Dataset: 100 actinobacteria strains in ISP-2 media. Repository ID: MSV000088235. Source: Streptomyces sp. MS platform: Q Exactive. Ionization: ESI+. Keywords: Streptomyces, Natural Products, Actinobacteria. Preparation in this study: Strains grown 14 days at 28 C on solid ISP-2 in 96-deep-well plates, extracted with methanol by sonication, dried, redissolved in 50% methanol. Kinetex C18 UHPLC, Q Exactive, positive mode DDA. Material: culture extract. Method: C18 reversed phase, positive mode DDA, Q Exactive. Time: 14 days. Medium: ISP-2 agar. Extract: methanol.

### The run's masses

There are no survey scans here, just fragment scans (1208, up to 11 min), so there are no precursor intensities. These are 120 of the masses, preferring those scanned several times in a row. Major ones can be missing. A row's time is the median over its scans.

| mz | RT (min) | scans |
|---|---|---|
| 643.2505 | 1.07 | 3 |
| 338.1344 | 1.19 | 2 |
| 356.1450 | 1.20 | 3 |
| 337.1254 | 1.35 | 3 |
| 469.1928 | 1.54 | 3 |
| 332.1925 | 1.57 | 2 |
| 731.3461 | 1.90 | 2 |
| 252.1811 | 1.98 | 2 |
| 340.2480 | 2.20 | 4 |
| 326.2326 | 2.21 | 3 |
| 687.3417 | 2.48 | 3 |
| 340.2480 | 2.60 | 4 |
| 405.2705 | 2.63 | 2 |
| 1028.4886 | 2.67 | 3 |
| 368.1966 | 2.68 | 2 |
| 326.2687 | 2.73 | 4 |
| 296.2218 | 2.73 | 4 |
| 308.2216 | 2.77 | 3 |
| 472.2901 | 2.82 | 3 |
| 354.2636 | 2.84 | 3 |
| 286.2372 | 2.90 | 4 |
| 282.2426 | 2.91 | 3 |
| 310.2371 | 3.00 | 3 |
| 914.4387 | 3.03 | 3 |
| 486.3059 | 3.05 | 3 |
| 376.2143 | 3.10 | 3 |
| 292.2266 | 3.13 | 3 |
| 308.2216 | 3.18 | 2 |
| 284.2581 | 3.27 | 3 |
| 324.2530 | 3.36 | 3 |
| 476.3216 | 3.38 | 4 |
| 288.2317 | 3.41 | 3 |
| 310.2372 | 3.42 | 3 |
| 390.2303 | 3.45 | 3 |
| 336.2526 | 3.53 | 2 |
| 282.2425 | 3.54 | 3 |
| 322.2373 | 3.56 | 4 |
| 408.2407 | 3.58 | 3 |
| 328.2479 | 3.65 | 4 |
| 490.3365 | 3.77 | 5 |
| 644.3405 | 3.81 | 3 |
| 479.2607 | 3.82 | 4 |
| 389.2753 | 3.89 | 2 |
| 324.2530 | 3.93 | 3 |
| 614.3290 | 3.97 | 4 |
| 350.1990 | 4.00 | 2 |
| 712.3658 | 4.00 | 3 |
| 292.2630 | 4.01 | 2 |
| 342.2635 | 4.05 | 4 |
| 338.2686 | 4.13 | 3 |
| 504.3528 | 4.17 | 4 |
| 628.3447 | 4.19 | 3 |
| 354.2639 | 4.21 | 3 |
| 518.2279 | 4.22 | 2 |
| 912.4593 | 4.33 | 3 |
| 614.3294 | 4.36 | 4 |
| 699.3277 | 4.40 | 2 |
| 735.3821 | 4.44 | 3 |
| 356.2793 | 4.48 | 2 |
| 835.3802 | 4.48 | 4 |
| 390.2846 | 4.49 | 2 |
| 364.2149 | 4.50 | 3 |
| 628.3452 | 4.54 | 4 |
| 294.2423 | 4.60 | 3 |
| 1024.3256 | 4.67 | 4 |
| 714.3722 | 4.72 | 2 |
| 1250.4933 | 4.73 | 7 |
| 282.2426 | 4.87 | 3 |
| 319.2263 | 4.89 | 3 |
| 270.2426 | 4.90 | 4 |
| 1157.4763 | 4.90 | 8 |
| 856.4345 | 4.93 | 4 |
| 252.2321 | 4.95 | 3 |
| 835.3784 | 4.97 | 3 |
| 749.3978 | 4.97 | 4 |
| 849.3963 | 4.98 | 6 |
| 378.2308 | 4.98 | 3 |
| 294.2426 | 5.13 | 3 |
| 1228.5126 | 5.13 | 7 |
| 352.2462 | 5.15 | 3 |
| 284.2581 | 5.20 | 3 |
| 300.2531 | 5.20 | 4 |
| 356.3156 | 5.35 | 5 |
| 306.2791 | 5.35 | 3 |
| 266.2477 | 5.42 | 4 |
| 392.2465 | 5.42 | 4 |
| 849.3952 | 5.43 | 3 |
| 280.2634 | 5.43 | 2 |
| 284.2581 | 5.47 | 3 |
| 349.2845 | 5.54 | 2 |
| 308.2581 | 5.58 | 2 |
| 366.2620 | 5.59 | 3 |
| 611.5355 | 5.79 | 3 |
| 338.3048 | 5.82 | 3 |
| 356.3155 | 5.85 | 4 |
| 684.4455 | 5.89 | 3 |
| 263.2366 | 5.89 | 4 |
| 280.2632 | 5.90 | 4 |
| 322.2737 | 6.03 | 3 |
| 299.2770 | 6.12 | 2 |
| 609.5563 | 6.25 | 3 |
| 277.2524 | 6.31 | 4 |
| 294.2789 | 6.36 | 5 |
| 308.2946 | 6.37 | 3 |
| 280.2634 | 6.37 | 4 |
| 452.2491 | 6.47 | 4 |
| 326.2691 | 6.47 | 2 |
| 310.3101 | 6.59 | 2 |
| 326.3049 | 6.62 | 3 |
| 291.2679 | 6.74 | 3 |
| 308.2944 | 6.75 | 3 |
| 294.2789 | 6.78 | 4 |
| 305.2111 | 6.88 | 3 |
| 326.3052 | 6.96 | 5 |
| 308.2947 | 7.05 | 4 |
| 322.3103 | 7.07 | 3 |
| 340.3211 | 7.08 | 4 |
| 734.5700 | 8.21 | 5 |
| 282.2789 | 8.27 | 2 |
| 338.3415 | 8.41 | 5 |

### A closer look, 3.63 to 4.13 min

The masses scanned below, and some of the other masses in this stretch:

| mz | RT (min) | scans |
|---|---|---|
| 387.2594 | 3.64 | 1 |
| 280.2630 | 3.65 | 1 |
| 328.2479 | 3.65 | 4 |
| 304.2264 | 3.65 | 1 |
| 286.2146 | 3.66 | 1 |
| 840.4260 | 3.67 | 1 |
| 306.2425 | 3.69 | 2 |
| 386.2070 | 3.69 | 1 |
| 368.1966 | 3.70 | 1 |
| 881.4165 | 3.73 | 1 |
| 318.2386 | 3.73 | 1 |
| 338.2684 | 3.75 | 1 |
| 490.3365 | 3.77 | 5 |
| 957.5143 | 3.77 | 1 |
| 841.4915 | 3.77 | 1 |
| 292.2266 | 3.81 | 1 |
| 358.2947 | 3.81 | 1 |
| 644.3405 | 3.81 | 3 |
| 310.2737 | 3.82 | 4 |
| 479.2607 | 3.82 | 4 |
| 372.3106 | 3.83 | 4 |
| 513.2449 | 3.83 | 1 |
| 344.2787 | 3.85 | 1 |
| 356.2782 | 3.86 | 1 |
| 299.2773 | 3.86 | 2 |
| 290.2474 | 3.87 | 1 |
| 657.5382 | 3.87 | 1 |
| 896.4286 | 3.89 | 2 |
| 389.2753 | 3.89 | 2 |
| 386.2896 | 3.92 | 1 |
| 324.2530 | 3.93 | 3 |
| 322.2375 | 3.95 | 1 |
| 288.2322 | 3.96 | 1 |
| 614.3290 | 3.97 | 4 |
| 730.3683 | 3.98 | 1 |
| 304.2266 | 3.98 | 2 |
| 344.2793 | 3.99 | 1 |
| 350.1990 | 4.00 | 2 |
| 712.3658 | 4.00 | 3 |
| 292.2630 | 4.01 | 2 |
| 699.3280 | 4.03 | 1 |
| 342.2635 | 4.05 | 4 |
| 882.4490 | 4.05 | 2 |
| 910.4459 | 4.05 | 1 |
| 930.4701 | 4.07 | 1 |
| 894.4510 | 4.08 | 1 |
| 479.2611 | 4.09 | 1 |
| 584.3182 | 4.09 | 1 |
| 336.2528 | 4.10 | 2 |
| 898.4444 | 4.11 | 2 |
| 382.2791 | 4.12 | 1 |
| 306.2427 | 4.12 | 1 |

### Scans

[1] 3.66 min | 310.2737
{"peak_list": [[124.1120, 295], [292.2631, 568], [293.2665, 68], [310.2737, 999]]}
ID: The ion is C19H36NO2+. (p = 1.00).
Peak formulas, by exact mass: m/z 310.2737 C19H36NO2+ precursor; m/z 292.2631 C19H34NO+ (H2O lost); m/z 124.1120 C8H14N+ (C11H22O2 lost)

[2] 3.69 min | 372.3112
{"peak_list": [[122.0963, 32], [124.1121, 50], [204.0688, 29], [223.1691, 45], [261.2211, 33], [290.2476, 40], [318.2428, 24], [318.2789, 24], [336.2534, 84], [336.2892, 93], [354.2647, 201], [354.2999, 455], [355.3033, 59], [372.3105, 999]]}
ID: The ion is C21H42NO4+. (p = 1.00).
Peak formulas, by exact mass: m/z 372.3105 C21H42NO4+ precursor; m/z 354.2999 C21H40NO3+ (H2O lost); m/z 336.2892 C21H38NO2+ (2 H2O lost); m/z 318.2789 C21H36NO+ (3 H2O lost); m/z 290.2476 C19H32NO+; m/z 261.2211 C18H29O+; m/z 124.1121 C8H14N+; m/z 122.0963 C8H12N+

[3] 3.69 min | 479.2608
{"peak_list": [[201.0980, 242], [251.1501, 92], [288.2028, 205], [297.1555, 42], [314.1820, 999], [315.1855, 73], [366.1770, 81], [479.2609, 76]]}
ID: Likely formula C22H34N6O6 ([M+H]+, ion C22H35N6O6+). (p = 0.99).
Peak formulas, by exact mass: m/z 479.2609 C22H35N6O6+ precursor; m/z 366.1770 C16H24N5O5+ (C6H11NO lost); m/z 314.1820 C13H24N5O4+ (C9H11NO2 lost); m/z 297.1555 C13H21N4O4+ (C9H14N2O2 lost); m/z 288.2028 C12H26N5O3+ (C10H9NO3 lost); m/z 201.0980 C7H13N4O3+

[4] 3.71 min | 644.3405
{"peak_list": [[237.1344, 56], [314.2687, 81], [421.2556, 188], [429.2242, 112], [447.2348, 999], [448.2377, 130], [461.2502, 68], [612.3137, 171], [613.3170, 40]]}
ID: Formula candidates: C30H50N3O12+, score 0.13. Precursor loses CH4O to 612.3137.

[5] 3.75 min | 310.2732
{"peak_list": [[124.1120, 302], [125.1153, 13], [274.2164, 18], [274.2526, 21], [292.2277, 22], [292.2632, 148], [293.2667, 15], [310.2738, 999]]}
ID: The ion is C19H36NO2+. (p = 1.00).
Peak formulas, by exact mass: m/z 310.2738 C19H36NO2+ precursor; m/z 292.2632 C19H34NO+ (H2O lost); m/z 274.2526 C19H32N+ (2 H2O lost); m/z 124.1120 C8H14N+ (C11H22O2 lost)

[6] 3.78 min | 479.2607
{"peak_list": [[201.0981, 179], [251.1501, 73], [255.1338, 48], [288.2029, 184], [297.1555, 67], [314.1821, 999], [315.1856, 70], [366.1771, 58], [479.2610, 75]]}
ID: Likely formula C22H34N6O6 ([M+H]+, ion C22H35N6O6+). (p = 0.99). Class: Carboxylic acids and derivatives.
Peak formulas, by exact mass: m/z 479.2610 C22H35N6O6+ precursor; m/z 366.1771 C16H24N5O5+ (C6H11NO lost); m/z 314.1821 C13H24N5O4+ (C9H11NO2 lost); m/z 297.1555 C13H21N4O4+ (C9H14N2O2 lost); m/z 288.2029 C12H26N5O3+ (C10H9NO3 lost); m/z 255.1338 C12H19N2O4+; m/z 201.0981 C7H13N4O3+

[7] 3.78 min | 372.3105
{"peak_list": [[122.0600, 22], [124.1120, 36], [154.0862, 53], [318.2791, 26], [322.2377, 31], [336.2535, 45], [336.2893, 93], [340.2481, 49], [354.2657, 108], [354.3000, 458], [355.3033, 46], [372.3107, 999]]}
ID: The ion is C21H42NO4+. (p = 1.00).
Peak formulas, by exact mass: m/z 372.3107 C21H42NO4+ precursor; m/z 354.3000 C21H40NO3+ (H2O lost); m/z 336.2893 C21H38NO2+ (2 H2O lost); m/z 318.2791 C21H36NO+ (3 H2O lost); m/z 154.0862 C8H12NO2+; m/z 124.1120 C8H14N+; m/z 122.0600 C7H8NO+

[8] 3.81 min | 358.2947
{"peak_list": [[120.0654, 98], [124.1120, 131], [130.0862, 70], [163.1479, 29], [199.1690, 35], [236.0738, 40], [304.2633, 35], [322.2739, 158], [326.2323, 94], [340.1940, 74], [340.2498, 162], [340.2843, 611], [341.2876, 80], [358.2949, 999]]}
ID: The ion is C20H40NO4+. (p = 1.00).
Peak formulas, by exact mass: m/z 358.2949 C20H40NO4+ precursor; m/z 340.2843 C20H38NO3+ (H2O lost); m/z 322.2739 C20H36NO2+ (2 H2O lost); m/z 304.2633 C20H34NO+ (3 H2O lost); m/z 199.1690 C12H23O2+ (C8H17NO2 lost); m/z 163.1479 C12H19+; m/z 130.0862 C6H12NO2+; m/z 124.1120 C8H14N+; m/z 120.0654 C4H10NO3+

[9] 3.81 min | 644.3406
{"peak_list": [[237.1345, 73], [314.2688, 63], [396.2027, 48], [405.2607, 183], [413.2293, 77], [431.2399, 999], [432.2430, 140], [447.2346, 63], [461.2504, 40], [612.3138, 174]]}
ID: Formula candidates: C30H50N3O12+, score 0.12. Precursor loses CH4O to 612.3138.

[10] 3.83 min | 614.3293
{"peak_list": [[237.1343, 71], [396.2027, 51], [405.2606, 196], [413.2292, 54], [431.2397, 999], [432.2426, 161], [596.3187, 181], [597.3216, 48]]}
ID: Tentative composition C30H44N7O7+. (p = 0.53).
Peak formulas, by exact mass: m/z 596.3187 C30H42N7O6+ (H2O lost); m/z 431.2397 C21H31N6O4+ (C9H13NO3 lost)

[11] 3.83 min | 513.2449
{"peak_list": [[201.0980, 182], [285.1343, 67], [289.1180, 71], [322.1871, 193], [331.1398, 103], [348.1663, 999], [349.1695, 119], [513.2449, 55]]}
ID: Likely formula C25H32N6O6 ([M+H]+, ion C25H33N6O6+). (p = 0.99). Class: Carboxylic acids and derivatives.
Chance of each structure for C25H32N6O6 [M+H]+: NC(N)=NCCCC(NC(=O)NC(Cc1ccccc1)C(=O)O)C(=O)NC(Cc1ccccc1)C(=O)O (in silico) (17%); none of these (83%)
Peak formulas, by exact mass: m/z 513.2449 C25H33N6O6+ precursor; m/z 348.1663 C16H22N5O4+ (C9H11NO2 lost); m/z 331.1398 C16H19N4O4+ (C9H14N2O2 lost); m/z 322.1871 C15H24N5O3+ (C10H9NO3 lost); m/z 289.1180 C15H17N2O4+; m/z 201.0980 C7H13N4O3+

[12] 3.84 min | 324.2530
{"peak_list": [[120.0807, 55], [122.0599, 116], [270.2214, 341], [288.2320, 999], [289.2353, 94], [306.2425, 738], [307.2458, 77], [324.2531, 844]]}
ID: The ion is C19H34NO3+. (p = 1.00).
Peak formulas, by exact mass: m/z 324.2531 C19H34NO3+ precursor; m/z 306.2425 C19H32NO2+ (H2O lost); m/z 288.2320 C19H30NO+ (2 H2O lost); m/z 270.2214 C19H28N+ (3 H2O lost); m/z 122.0599 C7H8NO+; m/z 120.0807 C8H10N+

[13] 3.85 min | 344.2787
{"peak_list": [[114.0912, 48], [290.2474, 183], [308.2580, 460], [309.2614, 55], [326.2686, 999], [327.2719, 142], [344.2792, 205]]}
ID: The ion is C19H38NO4+. (p = 1.00).
Peak formulas, by exact mass: m/z 344.2792 C19H38NO4+ precursor; m/z 326.2686 C19H36NO3+ (H2O lost); m/z 308.2580 C19H34NO2+ (2 H2O lost); m/z 290.2474 C19H32NO+ (3 H2O lost); m/z 114.0912 C6H12NO+

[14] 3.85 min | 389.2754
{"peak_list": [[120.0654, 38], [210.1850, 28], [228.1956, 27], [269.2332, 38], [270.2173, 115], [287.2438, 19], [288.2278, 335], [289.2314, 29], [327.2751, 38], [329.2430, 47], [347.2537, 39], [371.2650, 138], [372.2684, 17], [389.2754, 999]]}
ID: Likely formula C18H36N4O5 ([M+H]+, ion C18H37N4O5+). (p = 0.96).
Peak formulas, by exact mass: m/z 389.2754 C18H37N4O5+ precursor; m/z 371.2650 C18H35N4O4+ (H2O lost); m/z 347.2537 C17H35N2O5+ (CH2N2 lost); m/z 329.2430 C17H33N2O4+ (CH4N2O lost); m/z 327.2751 C17H35N4O2+ (CH2O3 lost); m/z 288.2278 C14H30N3O3+ (C4H7NO2 lost); m/z 287.2438 C14H31N4O2+ (C4H6O3 lost); m/z 270.2173 C14H28N3O2+ (C4H9NO3 lost); m/z 269.2332 C14H29N4O+ (C4H8O4 lost); m/z 228.1956 C13H26NO2+ (C5H11N3O3 lost); m/z 210.1850 C13H24NO+ (C5H13N3O4 lost); m/z 120.0654 C4H10NO3+

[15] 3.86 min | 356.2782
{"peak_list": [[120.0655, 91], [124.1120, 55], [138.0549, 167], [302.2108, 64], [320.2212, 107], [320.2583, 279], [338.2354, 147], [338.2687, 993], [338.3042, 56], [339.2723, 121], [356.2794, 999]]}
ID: Likely formula C20H37NO4 ([M+H]+, ion C20H38NO4+). (p = 0.82).
Peak formulas, by exact mass: m/z 356.2794 C20H38NO4+ precursor; m/z 338.2687 C20H36NO3+ (H2O lost); m/z 320.2583 C20H34NO2+ (2 H2O lost); m/z 138.0549 C7H8NO2+; m/z 124.1120 C8H14N+; m/z 120.0655 C4H10NO3+

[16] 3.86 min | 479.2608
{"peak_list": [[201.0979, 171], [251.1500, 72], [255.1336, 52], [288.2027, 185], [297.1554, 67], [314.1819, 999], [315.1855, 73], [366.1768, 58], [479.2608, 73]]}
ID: Likely formula C22H34N6O6 ([M+H]+, ion C22H35N6O6+). (p = 0.99). Class: Carboxylic acids and derivatives.
Peak formulas, by exact mass: m/z 479.2608 C22H35N6O6+ precursor; m/z 366.1768 C16H24N5O5+ (C6H11NO lost); m/z 314.1819 C13H24N5O4+ (C9H11NO2 lost); m/z 297.1554 C13H21N4O4+ (C9H14N2O2 lost); m/z 288.2027 C12H26N5O3+ (C10H9NO3 lost); m/z 255.1336 C12H19N2O4+; m/z 201.0979 C7H13N4O3+

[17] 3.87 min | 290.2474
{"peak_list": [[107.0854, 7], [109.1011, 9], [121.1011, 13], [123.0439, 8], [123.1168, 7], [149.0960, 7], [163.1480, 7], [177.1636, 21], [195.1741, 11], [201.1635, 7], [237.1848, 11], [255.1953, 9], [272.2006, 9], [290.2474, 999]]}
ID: The ion is C19H32NO+. (p = 0.93).
Peak formulas, by exact mass: m/z 290.2474 C19H32NO+ precursor; m/z 201.1635 C15H21+ (C4H11NO lost); m/z 195.1741 C13H23O+ (C6H9N lost); m/z 177.1636 C13H21+ (C6H11NO lost); m/z 163.1480 C12H19+ (C7H13NO lost); m/z 149.0960 C10H13O+ (C9H19N lost); m/z 123.1168 C9H15+ (C10H17NO lost); m/z 121.1011 C9H13+ (C10H19NO lost); m/z 109.1011 C8H13+ (C11H19NO lost); m/z 107.0854 C8H11+ (C11H21NO lost)

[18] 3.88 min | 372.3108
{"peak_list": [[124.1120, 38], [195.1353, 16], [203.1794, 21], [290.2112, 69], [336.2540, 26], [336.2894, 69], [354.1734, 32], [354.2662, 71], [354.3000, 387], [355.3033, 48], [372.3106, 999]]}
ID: The ion is C21H42NO4+. (p = 1.00).
Peak formulas, by exact mass: m/z 372.3106 C21H42NO4+ precursor; m/z 354.3000 C21H40NO3+ (H2O lost); m/z 336.2894 C21H38NO2+ (2 H2O lost); m/z 203.1794 C15H23+; m/z 124.1120 C8H14N+

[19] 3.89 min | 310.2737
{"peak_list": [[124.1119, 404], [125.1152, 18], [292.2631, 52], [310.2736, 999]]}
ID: The ion is C19H36NO2+. (p = 1.00).
Peak formulas, by exact mass: m/z 310.2736 C19H36NO2+ precursor; m/z 292.2631 C19H34NO+ (H2O lost); m/z 124.1119 C8H14N+ (C11H22O2 lost)

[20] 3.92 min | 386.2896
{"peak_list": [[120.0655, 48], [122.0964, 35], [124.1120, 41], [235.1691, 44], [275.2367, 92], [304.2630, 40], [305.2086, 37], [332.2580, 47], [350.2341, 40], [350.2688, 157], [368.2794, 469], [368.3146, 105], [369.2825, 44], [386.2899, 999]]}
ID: Likely formula C21H39NO5 ([M+H]+, ion C21H40NO5+). (p = 0.71).
Peak formulas, by exact mass: m/z 386.2899 C21H40NO5+ precursor; m/z 368.2794 C21H38NO4+ (H2O lost); m/z 350.2688 C21H36NO3+ (2 H2O lost); m/z 332.2580 C21H34NO2+ (3 H2O lost); m/z 304.2630 C20H34NO+; m/z 275.2367 C19H31O+; m/z 124.1120 C8H14N+; m/z 122.0964 C8H12N+; m/z 120.0655 C4H10NO3+

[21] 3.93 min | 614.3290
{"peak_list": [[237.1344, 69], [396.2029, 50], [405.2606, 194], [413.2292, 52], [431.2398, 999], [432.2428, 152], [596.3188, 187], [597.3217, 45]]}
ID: Tentative composition C30H44N7O7+. (p = 0.53).
Peak formulas, by exact mass: m/z 596.3188 C30H42N7O6+ (H2O lost); m/z 431.2398 C21H31N6O4+ (C9H13NO3 lost)

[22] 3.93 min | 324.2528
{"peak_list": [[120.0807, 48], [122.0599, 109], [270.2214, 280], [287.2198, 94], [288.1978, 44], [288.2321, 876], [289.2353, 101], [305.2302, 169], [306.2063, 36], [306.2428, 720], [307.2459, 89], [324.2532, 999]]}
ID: The ion is C19H34NO3+. (p = 1.00).
Peak formulas, by exact mass: m/z 324.2532 C19H34NO3+ precursor; m/z 306.2428 C19H32NO2+ (H2O lost); m/z 288.2321 C19H30NO+ (2 H2O lost); m/z 270.2214 C19H28N+ (3 H2O lost); m/z 122.0599 C7H8NO+; m/z 120.0807 C8H10N+

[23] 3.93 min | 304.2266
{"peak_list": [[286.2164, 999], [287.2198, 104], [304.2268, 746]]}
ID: The ion is C19H30NO2+. (p = 0.99).
Peak formulas, by exact mass: m/z 304.2268 C19H30NO2+ precursor; m/z 286.2164 C19H28NO+ (H2O lost)

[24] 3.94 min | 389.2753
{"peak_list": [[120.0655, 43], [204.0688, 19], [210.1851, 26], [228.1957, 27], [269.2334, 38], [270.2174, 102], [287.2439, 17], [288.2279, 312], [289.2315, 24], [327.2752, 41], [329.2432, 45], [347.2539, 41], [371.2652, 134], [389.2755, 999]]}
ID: Likely formula C18H36N4O5 ([M+H]+, ion C18H37N4O5+). (p = 0.96). Class: Carboxylic acids and derivatives.
Peak formulas, by exact mass: m/z 389.2755 C18H37N4O5+ precursor; m/z 371.2652 C18H35N4O4+ (H2O lost); m/z 347.2539 C17H35N2O5+ (CH2N2 lost); m/z 329.2432 C17H33N2O4+ (CH4N2O lost); m/z 327.2752 C17H35N4O2+ (CH2O3 lost); m/z 288.2279 C14H30N3O3+ (C4H7NO2 lost); m/z 287.2439 C14H31N4O2+ (C4H6O3 lost); m/z 270.2174 C14H28N3O2+ (C4H9NO3 lost); m/z 269.2334 C14H29N4O+ (C4H8O4 lost); m/z 228.1957 C13H26NO2+ (C5H11N3O3 lost); m/z 210.1851 C13H24NO+ (C5H13N3O4 lost); m/z 120.0655 C4H10NO3+

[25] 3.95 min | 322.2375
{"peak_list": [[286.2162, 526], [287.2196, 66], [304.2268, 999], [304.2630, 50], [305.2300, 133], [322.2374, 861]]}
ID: Likely formula C19H31NO3 ([M+H]+, ion C19H32NO3+). (p = 0.83).
Peak formulas, by exact mass: m/z 322.2374 C19H32NO3+ precursor; m/z 304.2268 C19H30NO2+ (H2O lost); m/z 286.2162 C19H28NO+ (2 H2O lost)

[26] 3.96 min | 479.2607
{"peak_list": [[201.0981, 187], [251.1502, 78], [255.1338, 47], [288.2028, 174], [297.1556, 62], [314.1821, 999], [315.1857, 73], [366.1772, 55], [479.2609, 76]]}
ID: Likely formula C22H34N6O6 ([M+H]+, ion C22H35N6O6+). (p = 0.99).
Peak formulas, by exact mass: m/z 479.2609 C22H35N6O6+ precursor; m/z 366.1772 C16H24N5O5+ (C6H11NO lost); m/z 314.1821 C13H24N5O4+ (C9H11NO2 lost); m/z 297.1556 C13H21N4O4+ (C9H14N2O2 lost); m/z 288.2028 C12H26N5O3+ (C10H9NO3 lost); m/z 255.1338 C12H19N2O4+; m/z 201.0981 C7H13N4O3+

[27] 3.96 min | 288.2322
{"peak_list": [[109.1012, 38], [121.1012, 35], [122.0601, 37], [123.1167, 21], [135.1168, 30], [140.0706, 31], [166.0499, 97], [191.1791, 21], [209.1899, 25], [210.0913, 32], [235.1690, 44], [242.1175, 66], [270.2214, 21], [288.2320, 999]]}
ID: Tentative composition C19H30NO+.

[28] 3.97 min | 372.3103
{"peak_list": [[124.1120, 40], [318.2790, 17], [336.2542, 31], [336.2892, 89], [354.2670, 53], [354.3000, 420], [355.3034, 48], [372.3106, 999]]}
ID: The ion is C21H42NO4+. (p = 1.00).
Peak formulas, by exact mass: m/z 372.3106 C21H42NO4+ precursor; m/z 354.3000 C21H40NO3+ (H2O lost); m/z 336.2892 C21H38NO2+ (2 H2O lost); m/z 318.2790 C21H36NO+ (3 H2O lost); m/z 124.1120 C8H14N+

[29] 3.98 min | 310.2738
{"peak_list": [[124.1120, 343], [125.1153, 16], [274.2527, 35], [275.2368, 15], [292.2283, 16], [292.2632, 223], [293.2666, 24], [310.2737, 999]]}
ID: The ion is C19H36NO2+. (p = 1.00).
Peak formulas, by exact mass: m/z 310.2737 C19H36NO2+ precursor; m/z 292.2632 C19H34NO+ (H2O lost); m/z 275.2368 C19H31O+ (H2O + NH3 lost); m/z 274.2527 C19H32N+ (2 H2O lost); m/z 124.1120 C8H14N+ (C11H22O2 lost)

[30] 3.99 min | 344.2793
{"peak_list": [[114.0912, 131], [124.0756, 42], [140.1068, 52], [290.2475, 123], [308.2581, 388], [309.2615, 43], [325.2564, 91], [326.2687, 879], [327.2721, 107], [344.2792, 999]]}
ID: The ion is C19H38NO4+. (p = 1.00).
Peak formulas, by exact mass: m/z 344.2792 C19H38NO4+ precursor; m/z 326.2687 C19H36NO3+ (H2O lost); m/z 308.2581 C19H34NO2+ (2 H2O lost); m/z 290.2475 C19H32NO+ (3 H2O lost); m/z 140.1068 C8H14NO+; m/z 124.0756 C7H10NO+; m/z 114.0912 C6H12NO+

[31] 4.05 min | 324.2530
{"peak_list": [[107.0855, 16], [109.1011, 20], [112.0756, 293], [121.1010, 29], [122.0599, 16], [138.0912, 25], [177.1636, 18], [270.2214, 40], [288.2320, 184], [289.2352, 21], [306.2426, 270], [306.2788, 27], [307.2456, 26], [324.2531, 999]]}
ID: The ion is C19H34NO3+. (p = 1.00).
Peak formulas, by exact mass: m/z 324.2531 C19H34NO3+ precursor; m/z 306.2426 C19H32NO2+ (H2O lost); m/z 288.2320 C19H30NO+ (2 H2O lost); m/z 270.2214 C19H28N+ (3 H2O lost); m/z 177.1636 C13H21+ (C6H13NO3 lost); m/z 138.0912 C8H12NO+ (C11H22O2 lost); m/z 122.0599 C7H8NO+; m/z 121.1010 C9H13+; m/z 112.0756 C6H10NO+; m/z 109.1011 C8H13+; m/z 107.0855 C8H11+

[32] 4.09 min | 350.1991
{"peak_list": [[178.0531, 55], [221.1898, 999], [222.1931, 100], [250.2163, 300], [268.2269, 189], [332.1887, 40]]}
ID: Formula candidates: C16H32NO5S+, score 0.42.

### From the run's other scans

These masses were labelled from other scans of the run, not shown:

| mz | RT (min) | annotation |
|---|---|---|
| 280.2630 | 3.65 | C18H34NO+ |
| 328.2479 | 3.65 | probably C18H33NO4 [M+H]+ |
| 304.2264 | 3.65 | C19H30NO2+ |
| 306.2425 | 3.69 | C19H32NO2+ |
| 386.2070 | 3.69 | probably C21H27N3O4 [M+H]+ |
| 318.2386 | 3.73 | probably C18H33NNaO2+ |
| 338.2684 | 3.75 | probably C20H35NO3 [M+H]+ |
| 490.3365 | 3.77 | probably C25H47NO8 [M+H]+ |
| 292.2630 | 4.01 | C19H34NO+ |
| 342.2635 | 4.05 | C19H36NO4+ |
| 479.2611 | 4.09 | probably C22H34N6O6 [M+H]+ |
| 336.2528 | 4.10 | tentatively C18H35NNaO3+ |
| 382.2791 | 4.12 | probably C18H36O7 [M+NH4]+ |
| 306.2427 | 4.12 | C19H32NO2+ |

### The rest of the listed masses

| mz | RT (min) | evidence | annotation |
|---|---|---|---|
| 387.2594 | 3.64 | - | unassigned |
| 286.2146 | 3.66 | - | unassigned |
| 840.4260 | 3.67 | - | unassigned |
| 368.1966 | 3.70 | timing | probably [M+H-H2O]+ of the molecule that gives 386.2070 (C21H27N3O4) |
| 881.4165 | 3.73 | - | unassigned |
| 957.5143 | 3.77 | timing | probably [2M+H]+ of the molecule that gives 479.2607 (C22H34N6O6) |
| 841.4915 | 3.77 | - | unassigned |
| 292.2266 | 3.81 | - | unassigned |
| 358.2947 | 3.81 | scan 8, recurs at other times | C20H40NO4+ (perhaps background, or a peak's tail) |
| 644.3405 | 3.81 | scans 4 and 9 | unassigned |
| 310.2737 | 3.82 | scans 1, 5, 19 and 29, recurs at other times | C19H36NO2+ (perhaps background, or a peak's tail) |
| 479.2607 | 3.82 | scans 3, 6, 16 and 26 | probably C22H34N6O6 [M+H]+ |
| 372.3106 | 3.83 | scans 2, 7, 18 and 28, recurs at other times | C21H42NO4+ (perhaps background, or a peak's tail) |
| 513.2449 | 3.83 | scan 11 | probably C25H32N6O6 [M+H]+ |
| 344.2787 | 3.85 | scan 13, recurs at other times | C19H38NO4+ (perhaps background, or a peak's tail) |
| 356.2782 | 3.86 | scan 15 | probably C20H37NO4 [M+H]+ |
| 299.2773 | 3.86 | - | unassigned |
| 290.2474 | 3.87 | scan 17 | C19H32NO+ |
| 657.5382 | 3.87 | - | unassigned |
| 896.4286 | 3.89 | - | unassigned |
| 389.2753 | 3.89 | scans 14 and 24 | probably C18H36N4O5 [M+H]+ |
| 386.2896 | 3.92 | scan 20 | probably C21H39NO5 [M+H]+ |
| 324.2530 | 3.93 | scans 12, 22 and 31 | C19H34NO3+ |
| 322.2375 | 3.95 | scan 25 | probably C19H31NO3 [M+H]+ |
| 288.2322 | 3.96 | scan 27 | tentatively C19H30NO+ |
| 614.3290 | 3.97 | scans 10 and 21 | tentatively C30H44N7O7+ |
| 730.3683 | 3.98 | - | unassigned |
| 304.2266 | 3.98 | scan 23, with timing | probably [M+H-H2O]+ of the molecule that gives 322.2375 (C19H31NO3) |
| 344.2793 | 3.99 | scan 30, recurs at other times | C19H38NO4+ (perhaps background, or a peak's tail) |
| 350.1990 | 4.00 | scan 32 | unassigned |
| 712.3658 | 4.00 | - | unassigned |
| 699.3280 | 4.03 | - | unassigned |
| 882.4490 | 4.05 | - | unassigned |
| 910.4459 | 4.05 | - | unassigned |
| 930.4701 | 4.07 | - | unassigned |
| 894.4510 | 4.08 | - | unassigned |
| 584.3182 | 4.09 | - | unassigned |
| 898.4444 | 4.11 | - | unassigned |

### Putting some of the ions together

- At 3.69 min, 2 masses probably come from one molecule, C21H27N3O4: 386.2070 [M+H]+ and 368.1966 [M+H-H2O]+.
- At 3.82 min, 2 masses probably come from one molecule, C22H34N6O6: 479.2607 [M+H]+ and 957.5143 [2M+H]+.
- At 3.95 min, 2 masses probably come from one molecule, C19H31NO3: 322.2375 [M+H]+ and 304.2266 [M+H-H2O]+.